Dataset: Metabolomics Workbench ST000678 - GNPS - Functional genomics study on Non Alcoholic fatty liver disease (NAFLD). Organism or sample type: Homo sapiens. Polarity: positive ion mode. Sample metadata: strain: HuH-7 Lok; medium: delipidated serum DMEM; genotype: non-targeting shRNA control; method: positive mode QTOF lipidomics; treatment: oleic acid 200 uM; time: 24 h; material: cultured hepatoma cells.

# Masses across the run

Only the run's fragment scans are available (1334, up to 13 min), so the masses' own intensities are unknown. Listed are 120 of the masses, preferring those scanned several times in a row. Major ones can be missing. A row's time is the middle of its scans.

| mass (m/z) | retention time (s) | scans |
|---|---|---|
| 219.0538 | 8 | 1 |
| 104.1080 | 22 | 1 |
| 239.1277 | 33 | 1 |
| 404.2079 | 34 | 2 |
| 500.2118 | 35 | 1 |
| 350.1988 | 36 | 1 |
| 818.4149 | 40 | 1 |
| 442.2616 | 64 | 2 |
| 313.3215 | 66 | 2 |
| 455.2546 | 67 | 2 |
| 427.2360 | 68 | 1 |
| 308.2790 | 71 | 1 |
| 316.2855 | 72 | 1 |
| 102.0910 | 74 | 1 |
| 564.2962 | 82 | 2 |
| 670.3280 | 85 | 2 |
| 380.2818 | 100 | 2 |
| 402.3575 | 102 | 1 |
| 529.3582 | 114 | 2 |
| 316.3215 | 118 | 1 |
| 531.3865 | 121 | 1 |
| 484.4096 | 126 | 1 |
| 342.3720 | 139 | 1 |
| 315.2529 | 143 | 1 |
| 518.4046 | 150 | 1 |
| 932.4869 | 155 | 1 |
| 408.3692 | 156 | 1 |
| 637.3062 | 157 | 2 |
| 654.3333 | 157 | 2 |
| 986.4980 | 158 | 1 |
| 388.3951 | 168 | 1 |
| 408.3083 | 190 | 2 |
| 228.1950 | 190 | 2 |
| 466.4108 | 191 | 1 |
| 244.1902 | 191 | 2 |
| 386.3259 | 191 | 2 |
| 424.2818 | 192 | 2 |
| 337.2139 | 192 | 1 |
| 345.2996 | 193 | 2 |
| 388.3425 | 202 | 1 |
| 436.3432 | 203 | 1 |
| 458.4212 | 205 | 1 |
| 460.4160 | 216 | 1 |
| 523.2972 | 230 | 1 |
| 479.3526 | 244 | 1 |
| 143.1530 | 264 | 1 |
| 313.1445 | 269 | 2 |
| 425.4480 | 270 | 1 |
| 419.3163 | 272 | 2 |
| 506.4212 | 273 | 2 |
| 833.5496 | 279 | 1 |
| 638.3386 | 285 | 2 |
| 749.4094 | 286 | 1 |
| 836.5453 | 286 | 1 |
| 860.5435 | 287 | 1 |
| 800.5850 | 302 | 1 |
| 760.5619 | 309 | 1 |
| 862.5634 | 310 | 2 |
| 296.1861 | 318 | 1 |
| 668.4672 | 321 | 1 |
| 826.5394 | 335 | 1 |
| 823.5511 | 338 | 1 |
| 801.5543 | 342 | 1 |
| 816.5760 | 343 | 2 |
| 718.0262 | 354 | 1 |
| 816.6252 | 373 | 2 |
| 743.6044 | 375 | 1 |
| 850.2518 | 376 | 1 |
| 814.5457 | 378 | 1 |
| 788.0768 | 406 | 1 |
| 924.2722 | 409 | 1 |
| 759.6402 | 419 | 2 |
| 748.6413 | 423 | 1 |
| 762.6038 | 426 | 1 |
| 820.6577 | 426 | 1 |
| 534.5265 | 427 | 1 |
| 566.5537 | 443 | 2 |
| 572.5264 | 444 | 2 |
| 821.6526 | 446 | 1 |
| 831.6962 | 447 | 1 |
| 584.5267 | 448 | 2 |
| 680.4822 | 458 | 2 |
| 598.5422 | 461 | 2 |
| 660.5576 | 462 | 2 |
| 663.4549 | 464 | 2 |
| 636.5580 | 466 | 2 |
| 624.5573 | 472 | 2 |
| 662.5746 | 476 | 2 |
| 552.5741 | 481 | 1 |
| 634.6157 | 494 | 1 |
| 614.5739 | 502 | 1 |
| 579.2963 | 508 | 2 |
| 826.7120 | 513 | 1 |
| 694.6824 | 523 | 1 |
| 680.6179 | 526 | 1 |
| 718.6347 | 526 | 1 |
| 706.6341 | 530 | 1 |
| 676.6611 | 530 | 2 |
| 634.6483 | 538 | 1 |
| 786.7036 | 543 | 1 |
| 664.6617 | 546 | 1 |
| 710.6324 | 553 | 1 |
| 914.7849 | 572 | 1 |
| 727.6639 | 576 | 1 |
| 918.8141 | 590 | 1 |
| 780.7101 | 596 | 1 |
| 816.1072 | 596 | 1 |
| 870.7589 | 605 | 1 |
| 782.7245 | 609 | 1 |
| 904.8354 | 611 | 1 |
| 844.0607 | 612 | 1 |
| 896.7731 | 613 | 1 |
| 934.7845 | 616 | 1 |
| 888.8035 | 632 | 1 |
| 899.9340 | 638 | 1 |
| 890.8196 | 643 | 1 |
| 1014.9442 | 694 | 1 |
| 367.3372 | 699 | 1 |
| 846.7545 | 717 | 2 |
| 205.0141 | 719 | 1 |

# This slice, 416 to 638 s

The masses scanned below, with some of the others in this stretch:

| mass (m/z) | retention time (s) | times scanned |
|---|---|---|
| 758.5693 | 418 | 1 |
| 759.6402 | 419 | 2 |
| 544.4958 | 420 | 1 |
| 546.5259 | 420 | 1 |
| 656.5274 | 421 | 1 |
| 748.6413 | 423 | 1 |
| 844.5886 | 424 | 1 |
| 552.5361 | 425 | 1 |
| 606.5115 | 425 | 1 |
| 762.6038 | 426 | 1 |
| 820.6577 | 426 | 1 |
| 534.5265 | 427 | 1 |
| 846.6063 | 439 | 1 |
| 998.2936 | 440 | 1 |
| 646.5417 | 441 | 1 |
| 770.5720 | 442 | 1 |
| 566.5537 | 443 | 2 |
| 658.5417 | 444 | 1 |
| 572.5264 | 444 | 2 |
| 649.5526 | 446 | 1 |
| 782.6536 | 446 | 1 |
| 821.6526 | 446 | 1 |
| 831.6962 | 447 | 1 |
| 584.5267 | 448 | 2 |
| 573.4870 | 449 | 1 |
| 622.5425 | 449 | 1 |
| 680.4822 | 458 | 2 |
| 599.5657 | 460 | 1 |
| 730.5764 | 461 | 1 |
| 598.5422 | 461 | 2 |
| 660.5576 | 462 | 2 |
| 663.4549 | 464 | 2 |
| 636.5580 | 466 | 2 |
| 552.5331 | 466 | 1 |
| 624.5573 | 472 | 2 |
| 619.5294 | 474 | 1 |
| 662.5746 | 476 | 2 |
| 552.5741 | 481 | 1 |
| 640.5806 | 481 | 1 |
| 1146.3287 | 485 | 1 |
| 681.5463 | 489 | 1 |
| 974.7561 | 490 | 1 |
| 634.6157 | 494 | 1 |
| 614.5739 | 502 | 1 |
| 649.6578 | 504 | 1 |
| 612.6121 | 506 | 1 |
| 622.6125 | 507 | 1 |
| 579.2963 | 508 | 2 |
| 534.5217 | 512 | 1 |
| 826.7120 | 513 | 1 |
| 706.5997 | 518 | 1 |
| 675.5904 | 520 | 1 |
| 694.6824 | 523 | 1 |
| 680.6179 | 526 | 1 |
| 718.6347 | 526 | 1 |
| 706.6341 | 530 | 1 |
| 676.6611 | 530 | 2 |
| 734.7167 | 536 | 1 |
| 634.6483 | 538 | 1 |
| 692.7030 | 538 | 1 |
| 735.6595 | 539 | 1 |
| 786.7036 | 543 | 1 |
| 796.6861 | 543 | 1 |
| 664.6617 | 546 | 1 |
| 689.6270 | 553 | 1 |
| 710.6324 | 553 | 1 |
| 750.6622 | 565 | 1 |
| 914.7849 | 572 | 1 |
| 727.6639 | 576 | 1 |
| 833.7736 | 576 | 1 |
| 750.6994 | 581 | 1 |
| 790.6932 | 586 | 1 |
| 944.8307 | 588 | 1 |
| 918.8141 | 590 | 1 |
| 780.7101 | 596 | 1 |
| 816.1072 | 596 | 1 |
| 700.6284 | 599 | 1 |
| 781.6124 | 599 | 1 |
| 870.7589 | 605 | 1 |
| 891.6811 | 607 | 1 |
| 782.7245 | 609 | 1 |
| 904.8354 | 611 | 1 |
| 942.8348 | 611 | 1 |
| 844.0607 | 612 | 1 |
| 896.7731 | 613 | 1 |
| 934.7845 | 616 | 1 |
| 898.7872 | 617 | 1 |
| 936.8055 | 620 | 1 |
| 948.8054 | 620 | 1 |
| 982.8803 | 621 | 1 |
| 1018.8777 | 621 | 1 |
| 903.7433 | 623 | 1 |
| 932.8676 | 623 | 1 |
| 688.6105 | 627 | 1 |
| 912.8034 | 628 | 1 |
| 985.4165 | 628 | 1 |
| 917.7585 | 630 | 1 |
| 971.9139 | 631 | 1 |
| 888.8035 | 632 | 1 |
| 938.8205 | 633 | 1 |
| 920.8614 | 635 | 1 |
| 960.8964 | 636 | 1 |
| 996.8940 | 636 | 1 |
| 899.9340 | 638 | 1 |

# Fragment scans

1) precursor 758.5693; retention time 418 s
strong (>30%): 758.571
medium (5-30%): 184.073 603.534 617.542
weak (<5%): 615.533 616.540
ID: The ion is C42H81NO8P+. Confidence 0.99. Class: Glycerophospholipids.
Peak formulas, by exact mass: 184.073 C5H15NO4P+; 603.534 C39H71O4+ (loss of C3H10NO4P); 615.533 C40H71O4+; 616.540 C36H75NO4P+ (loss of C6H6O4); 758.571 C42H81NO8P+ precursor

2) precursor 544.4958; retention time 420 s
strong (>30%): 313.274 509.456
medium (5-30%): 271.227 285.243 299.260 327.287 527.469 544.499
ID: [M+NH4]+ of DG 29:0, C32H62O5 (rule-based lipid annotation). Only the total of carbons and double bonds is known.
Peak formulas, by exact mass: 271.227 C16H31O3+; 285.243 C17H33O3+; 313.274 C19H37O3+; 327.287 C20H39O3+; 509.456 C32H61O4+ (loss of H2O + NH3); 527.469 C32H63O5+ (loss of NH3); 544.499 C32H66NO5+ precursor

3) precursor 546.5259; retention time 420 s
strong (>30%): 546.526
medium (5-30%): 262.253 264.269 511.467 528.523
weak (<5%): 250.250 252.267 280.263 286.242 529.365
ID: ceramide; Cer 36:2;O2; C36H69NO3; [M+H-H2O]+.
Peak formulas, by exact mass: 252.267 C17H34N+; 262.253 C18H32N+; 264.269 C18H34N+; 280.263 C18H34NO+; 546.526 C36H68NO2+ precursor

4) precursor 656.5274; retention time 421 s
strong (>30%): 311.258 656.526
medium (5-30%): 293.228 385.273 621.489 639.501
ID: Fragments are those of a diacylglycerol. Mass fits DG 16:1_22:6, C41H66O5, as [M+NH4]+. Double-bond positions are not determined.
Peak formulas, by exact mass: 311.258 C19H35O3+; 385.273 C25H37O3+; 621.489 C41H65O4+ (loss of H2O + NH3); 639.501 C41H67O5+ (loss of NH3); 656.526 C41H70NO5+ precursor

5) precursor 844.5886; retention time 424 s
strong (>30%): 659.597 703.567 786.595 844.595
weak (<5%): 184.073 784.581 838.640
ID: Formula only (level 4): ion C49H83NO8P+; adduct uncertain.
Peak formulas, by exact mass: 184.073 C5H15NO4P+; 659.597 C43H79O4+ (loss of C6H4NO4P); 703.567 C47H75O4+ (loss of C2H8NO4P)

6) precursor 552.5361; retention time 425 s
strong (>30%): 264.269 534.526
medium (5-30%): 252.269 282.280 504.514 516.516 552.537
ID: ceramide; Cer 18:1;O2/17:0; C35H69NO3; [M+H]+.
Peak formulas, by exact mass: 252.269 C17H34N+; 264.269 C18H34N+; 282.280 C18H36NO+; 504.514 C34H66NO+ (loss of CH4O2); 516.516 C35H66NO+ (loss of 2 H2O); 534.526 C35H68NO2+ (loss of H2O); 552.537 C35H70NO3+ precursor

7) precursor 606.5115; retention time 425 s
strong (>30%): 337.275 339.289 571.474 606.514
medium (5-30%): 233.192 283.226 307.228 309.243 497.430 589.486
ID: Level 3: DG 34:4 | C37H64O5 | [M+NH4]+.
Peak formulas, by exact mass: 283.226 C17H31O3+; 309.243 C19H33O3+; 337.275 C21H37O3+; 339.289 C21H39O3+; 571.474 C37H63O4+ (loss of H2O + NH3); 606.514 C37H68NO5+ precursor

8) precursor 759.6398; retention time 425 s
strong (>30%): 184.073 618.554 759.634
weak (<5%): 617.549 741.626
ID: Fragments are those of a sphingomyelin. Mass fits SM 38:1;O2, C43H87N2O6P, as [M+H]+.
Peak formulas, by exact mass: 184.073 C5H15NO4P+; 741.626 C43H86N2O5P+ (loss of H2O); 759.634 C43H88N2O6P+ precursor

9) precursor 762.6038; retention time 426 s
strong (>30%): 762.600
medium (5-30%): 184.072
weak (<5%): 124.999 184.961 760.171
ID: PC 34:0, C42H84NO8P, [M+H]+; phosphatidylcholine by its class-specific fragments. Sum composition; the individual chains are not resolved.
Peak formulas, by exact mass: 124.999 C2H6O4P+; 184.072 C5H15NO4P+; 762.600 C42H85NO8P+ precursor

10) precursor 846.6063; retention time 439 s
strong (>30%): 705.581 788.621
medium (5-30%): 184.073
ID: Tentative composition C49H85NO8P+. A better scan would help confirm this.

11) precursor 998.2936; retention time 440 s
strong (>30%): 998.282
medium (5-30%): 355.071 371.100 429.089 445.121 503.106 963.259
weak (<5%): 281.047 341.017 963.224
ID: Likely siloxane background ion. Confidence 0.95.

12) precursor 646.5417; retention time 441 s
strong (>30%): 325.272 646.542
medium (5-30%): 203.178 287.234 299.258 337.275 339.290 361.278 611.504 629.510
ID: DG 37:5, C40H68O5, [M+NH4]+; diacylglycerol by its class-specific fragments.
Peak formulas, by exact mass: 203.178 C15H23+; 299.258 C18H35O3+; 325.272 C20H37O3+; 337.275 C21H37O3+; 339.290 C21H39O3+; 611.504 C40H67O4+ (loss of H2O + NH3); 629.510 C40H69O5+ (loss of NH3); 646.542 C40H72NO5+ precursor

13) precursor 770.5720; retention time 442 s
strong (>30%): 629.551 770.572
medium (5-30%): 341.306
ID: The ion is C43H81NO8P+. Confidence 0.99.
Peak formulas, by exact mass: 341.306 C21H41O3+; 629.551 C41H73O4+ (loss of C2H8NO4P); 770.572 C43H81NO8P+ precursor

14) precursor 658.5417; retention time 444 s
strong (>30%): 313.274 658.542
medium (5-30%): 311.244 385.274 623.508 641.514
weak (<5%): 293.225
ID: The ion is C41H72NO5+. Confidence 1.00.
Peak formulas, by exact mass: 293.225 C22H29+; 313.274 C19H37O3+; 385.274 C25H37O3+; 641.514 C41H69O5+ (loss of NH3); 658.542 C41H72NO5+ precursor

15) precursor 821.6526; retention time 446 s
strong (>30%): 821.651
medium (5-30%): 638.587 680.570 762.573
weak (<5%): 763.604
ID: Likely formula C46H91N2O6P ([M+Na]+, ion C46H91N2NaO6P+). Confidence 0.97. Class: Sphingolipids.
Peak formulas, by exact mass: 762.573 C43H82NNaO6P+ (loss of C3H9N); 763.604 C43H85N2NaO5P+ (loss of C3H6O); 821.651 C46H91N2NaO6P+ precursor

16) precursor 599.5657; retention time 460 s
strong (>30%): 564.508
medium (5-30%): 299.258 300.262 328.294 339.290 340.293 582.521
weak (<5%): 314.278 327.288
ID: Tentative formulas, best first: C37H75O5+ 0.16.

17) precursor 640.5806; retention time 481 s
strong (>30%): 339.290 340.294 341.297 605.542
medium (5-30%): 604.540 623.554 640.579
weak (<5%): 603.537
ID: The ion is C39H76NO5+. What was isolated is the M+2 isotope of that ion.

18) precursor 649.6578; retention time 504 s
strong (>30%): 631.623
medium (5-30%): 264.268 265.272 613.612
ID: Tentative formulas, best first: C42H85N2O2+ 0.12.

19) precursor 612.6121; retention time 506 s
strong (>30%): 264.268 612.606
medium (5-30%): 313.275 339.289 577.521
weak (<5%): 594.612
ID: Tentative composition C42H78NO+. This ion alone may not settle the call. Confidence 0.59.
Peak formulas, by exact mass: 264.268 C18H34N+; 313.275 C22H35N+•; 612.606 C42H78NO+ precursor

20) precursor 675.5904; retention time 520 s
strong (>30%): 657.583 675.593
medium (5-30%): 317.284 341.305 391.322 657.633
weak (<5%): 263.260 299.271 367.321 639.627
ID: Tentative composition C43H79O5+.
Peak formulas, by exact mass: 317.284 C22H37O+; 341.305 C21H41O3+; 367.321 C23H43O3+; 391.322 C25H43O3+; 657.583 C43H77O4+ (loss of H2O); 675.593 C43H79O5+ precursor

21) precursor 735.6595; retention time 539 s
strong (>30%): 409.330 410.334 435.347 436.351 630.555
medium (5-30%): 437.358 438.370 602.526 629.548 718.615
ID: Tentative composition C45H87N2O5+. This ion alone may not settle the call. Confidence 0.58.
Peak formulas, by exact mass: 409.330 C25H45O4+; 435.347 C27H47O4+; 602.526 C39H70O4+•; 630.555 C41H74O4+•

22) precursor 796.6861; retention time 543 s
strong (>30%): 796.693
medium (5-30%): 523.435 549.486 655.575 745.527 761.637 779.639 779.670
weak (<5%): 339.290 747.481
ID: Unknown.

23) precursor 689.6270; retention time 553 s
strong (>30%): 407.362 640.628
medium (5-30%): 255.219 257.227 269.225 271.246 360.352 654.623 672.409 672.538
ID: Not annotated.

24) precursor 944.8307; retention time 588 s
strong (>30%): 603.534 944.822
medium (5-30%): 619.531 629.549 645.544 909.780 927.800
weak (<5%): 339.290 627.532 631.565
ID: The ion is C59H110NO7+. Confidence 0.96. Class: Glycerolipids.
Peak formulas, by exact mass: 339.290 C21H39O3+; 603.534 C39H71O4+; 619.531 C39H71O5+; 627.532 C41H71O4+; 629.549 C41H73O4+; 631.565 C41H75O4+; 645.544 C41H73O5+; 927.800 C59H107O7+ (loss of NH3); 944.822 C59H110NO7+ precursor

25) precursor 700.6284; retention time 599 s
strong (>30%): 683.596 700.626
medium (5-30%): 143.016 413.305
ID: Tentatively octadecyl 3-(3-octadecoxy-3-oxopropyl)sulfanylpropanoate, CCCCCCCCCCCCCCCCCCOC(=O)CCSCCC(=O)OCCCCCCCCCCCCCCCCCC or a related isomer (C42H82O4S, [M+NH4]+). Confidence 0.52.
Peak formulas, by exact mass: 143.016 C6H7O2S+; 683.596 C42H83O4S+ (loss of NH3); 700.626 C42H86NO4S+ precursor

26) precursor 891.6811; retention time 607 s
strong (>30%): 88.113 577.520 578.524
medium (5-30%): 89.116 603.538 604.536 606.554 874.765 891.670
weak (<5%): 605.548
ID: Tentative composition C55H96KO6+. This ion alone may not settle the call. Confidence 0.61.
Peak formulas, by exact mass: 577.520 C37H69O4+; 603.538 C39H71O4+; 604.536 C41H73K+•; 605.548 C39H73O4+

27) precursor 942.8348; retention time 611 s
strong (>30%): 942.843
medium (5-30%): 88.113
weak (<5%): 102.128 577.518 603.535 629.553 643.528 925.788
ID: By mass alone: 102.128 C6H16N+, 88.113 C5H14N+.

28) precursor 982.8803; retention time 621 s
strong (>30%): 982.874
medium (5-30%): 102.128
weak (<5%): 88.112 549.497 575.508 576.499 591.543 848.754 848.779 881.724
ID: Tentative composition C63H116NO6+. Confidence 0.87.
Peak formulas, by exact mass: 576.499 C36H66NO4+; 982.874 C63H116NO6+ precursor

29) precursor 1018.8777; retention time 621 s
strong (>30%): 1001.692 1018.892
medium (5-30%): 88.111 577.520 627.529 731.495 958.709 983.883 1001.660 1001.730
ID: Tentative composition C66H116NO6+. A better scan would help confirm this.

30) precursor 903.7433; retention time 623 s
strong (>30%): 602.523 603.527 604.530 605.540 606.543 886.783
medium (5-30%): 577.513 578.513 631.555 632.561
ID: The ion is C57H100NaO6+. This ion alone may not settle the call.

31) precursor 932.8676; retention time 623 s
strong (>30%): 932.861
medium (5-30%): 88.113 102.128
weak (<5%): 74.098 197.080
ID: Tentative composition C59H114NO6+. Confidence 0.80.
Peak formulas, by exact mass: 197.080 C10H13O4+; 932.861 C59H114NO6+ precursor

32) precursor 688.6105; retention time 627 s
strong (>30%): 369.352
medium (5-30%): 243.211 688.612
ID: Tentatively the lipid CE 20:5 (C47H74O2, [M+NH4]+). Confidence 0.63.
Peak formulas, by exact mass: 243.211 C18H27+; 369.352 C27H45+

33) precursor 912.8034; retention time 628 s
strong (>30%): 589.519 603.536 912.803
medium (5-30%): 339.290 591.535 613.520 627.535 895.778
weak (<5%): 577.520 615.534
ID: [M+NH4]+ of TG 55:5, C58H102O6 (rule-based lipid annotation).
Peak formulas, by exact mass: 339.290 C21H39O3+; 577.520 C37H69O4+; 589.519 C38H69O4+; 591.535 C38H71O4+; 603.536 C39H71O4+; 613.520 C40H69O4+; 615.534 C40H71O4+; 627.535 C41H71O4+; 895.778 C58H103O6+ (loss of NH3); 912.803 C58H106NO6+ precursor

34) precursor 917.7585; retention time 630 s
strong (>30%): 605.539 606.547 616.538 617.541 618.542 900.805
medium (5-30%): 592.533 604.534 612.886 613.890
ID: Appears at about the same time as scan 33, and together they fit one molecule, C58H102O6, as [M+NH4]+ there and [M+Na]+ here. So this ion is probably C58H102NaO6+.

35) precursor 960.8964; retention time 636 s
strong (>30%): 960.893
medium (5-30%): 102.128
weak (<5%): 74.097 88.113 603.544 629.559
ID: Tentative composition C61H118NO6+. Confidence 0.59.

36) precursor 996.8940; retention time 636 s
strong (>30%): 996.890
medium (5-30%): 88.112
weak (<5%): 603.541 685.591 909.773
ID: Tentative composition C64H118NO6+. Confidence 0.64.

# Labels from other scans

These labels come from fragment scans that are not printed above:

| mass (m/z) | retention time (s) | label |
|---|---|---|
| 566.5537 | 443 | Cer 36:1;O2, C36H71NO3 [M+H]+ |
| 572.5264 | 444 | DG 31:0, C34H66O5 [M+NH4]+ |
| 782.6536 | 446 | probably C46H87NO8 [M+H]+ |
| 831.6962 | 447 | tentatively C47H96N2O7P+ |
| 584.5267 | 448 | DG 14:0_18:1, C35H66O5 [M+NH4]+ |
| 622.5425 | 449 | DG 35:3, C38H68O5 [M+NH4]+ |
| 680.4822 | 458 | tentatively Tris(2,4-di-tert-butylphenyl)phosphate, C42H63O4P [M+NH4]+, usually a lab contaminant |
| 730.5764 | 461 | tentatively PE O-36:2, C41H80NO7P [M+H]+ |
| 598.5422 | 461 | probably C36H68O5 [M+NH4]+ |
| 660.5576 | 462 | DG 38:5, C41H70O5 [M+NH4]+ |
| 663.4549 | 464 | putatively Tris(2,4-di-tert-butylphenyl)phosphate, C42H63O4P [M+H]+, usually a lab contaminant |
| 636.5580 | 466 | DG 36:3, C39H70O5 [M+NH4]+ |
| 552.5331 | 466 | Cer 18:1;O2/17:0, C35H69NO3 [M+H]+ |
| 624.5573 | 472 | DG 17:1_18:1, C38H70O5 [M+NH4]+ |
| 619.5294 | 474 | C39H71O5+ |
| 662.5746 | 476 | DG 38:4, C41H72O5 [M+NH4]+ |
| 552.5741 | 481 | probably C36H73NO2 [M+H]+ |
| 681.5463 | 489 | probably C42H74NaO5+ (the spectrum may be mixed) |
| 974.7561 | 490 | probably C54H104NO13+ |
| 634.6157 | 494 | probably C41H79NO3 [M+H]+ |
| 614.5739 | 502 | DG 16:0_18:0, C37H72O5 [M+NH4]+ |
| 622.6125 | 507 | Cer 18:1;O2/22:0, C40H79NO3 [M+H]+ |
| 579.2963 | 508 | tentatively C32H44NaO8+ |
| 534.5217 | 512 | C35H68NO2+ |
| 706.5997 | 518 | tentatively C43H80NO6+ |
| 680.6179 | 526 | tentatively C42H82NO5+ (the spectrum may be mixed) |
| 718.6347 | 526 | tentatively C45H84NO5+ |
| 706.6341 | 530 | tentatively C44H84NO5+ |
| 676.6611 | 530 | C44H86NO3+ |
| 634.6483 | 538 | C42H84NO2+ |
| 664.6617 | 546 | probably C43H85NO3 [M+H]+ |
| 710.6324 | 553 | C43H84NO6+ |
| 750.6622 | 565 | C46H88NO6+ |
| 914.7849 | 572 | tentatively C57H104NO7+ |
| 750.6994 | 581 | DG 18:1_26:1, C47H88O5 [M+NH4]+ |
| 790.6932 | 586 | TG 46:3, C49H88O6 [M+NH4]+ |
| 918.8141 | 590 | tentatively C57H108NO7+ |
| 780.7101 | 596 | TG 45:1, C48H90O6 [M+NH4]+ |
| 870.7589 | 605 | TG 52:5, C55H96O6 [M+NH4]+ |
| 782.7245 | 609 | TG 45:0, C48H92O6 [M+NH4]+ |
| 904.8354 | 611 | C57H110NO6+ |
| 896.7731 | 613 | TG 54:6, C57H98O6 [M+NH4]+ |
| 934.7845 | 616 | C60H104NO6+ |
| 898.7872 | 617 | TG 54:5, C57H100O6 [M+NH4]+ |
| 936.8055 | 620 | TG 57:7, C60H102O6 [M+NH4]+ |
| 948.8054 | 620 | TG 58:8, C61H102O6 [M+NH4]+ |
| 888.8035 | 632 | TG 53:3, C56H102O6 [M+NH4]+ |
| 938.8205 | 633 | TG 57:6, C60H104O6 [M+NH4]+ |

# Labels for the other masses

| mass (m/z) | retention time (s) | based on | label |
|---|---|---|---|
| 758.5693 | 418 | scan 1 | C42H81NO8P+ |
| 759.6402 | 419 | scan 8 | SM 38:1;O2, C43H87N2O6P [M+H]+ |
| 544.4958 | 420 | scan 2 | DG 29:0, C32H62O5 [M+NH4]+ |
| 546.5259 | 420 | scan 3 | Cer 36:2;O2, C36H69NO3 [M+H-H2O]+ |
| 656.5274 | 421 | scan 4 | DG 16:1_22:6, C41H66O5 [M+NH4]+ |
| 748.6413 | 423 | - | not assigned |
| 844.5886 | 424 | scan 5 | C49H83NO8P+ |
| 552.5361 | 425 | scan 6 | Cer 18:1;O2/17:0, C35H69NO3 [M+H]+ |
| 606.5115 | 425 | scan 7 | DG 34:4, C37H64O5 [M+NH4]+ |
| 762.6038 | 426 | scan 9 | PC 34:0, C42H84NO8P [M+H]+ |
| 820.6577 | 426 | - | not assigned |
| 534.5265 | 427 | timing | probably [M+H-H2O]+ of the molecule that gives 552.5361 (Cer 18:1;O2/17:0) |
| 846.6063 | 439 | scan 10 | tentatively C49H85NO8P+ |
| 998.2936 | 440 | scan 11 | probably a siloxane background ion |
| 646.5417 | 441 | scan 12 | DG 37:5, C40H68O5 [M+NH4]+ |
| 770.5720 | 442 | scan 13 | C43H81NO8P+ |
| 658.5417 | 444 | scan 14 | C41H72NO5+ |
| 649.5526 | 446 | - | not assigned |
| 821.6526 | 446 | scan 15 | probably C46H91N2O6P [M+Na]+ |
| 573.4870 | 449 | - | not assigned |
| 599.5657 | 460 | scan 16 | not assigned |
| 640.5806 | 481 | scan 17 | perhaps an isotope peak of C39H76NO5+ |
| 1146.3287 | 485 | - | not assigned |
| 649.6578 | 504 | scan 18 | not assigned |
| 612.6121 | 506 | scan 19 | tentatively C42H78NO+ |
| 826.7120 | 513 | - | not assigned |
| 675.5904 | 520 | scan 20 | tentatively C43H79O5+ |
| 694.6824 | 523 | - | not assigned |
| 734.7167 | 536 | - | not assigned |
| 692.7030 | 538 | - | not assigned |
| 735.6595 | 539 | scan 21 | tentatively C45H87N2O5+ |
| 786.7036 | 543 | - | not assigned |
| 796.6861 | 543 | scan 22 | not assigned |
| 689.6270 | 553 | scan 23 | not assigned |
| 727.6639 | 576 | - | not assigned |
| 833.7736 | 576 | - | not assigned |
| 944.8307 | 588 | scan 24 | C59H110NO7+ |
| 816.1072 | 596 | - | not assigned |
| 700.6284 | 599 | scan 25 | tentatively octadecyl 3-(3-octadecoxy-3-oxopropyl)sulfanylpropanoate or an isomer, C42H82O4S [M+NH4]+, usually a lab contaminant |
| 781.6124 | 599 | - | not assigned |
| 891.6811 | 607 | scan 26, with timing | probably [M+K]+ of the molecule that gives 870.7589 (TG 52:5) |
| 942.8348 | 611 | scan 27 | not assigned |
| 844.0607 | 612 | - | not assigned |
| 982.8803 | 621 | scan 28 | tentatively C63H116NO6+ |
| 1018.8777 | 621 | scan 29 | tentatively C66H116NO6+ |
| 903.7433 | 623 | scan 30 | probably C57H100NaO6+ |
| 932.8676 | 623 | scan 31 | tentatively C59H114NO6+ |
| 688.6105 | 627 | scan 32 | tentatively CE 20:5, C47H74O2 [M+NH4]+ |
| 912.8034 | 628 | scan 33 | TG 55:5, C58H102O6 [M+NH4]+ |
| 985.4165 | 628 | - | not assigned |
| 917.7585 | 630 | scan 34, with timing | probably [M+Na]+ of the molecule that gives 912.8034 (TG 55:5) |
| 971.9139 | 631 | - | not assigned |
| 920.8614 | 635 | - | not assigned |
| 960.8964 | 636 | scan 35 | tentatively C61H118NO6+ |
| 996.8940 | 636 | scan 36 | tentatively C64H118NO6+ |
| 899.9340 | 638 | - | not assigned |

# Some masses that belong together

- At 425 s, 2 masses probably come from one molecule, Cer 18:1;O2/17:0 (C35H69NO3): 552.5361 [M+H]+ and 534.5265 [M+H-H2O]+.
- At 605 s, 2 masses probably come from one molecule, TG 52:5 (C55H96O6): 870.7589 [M+NH4]+ and 891.6811 [M+K]+.
- At 628 s, 2 masses probably come from one molecule, TG 55:5 (C58H102O6): 912.8034 [M+NH4]+ and 917.7585 [M+Na]+.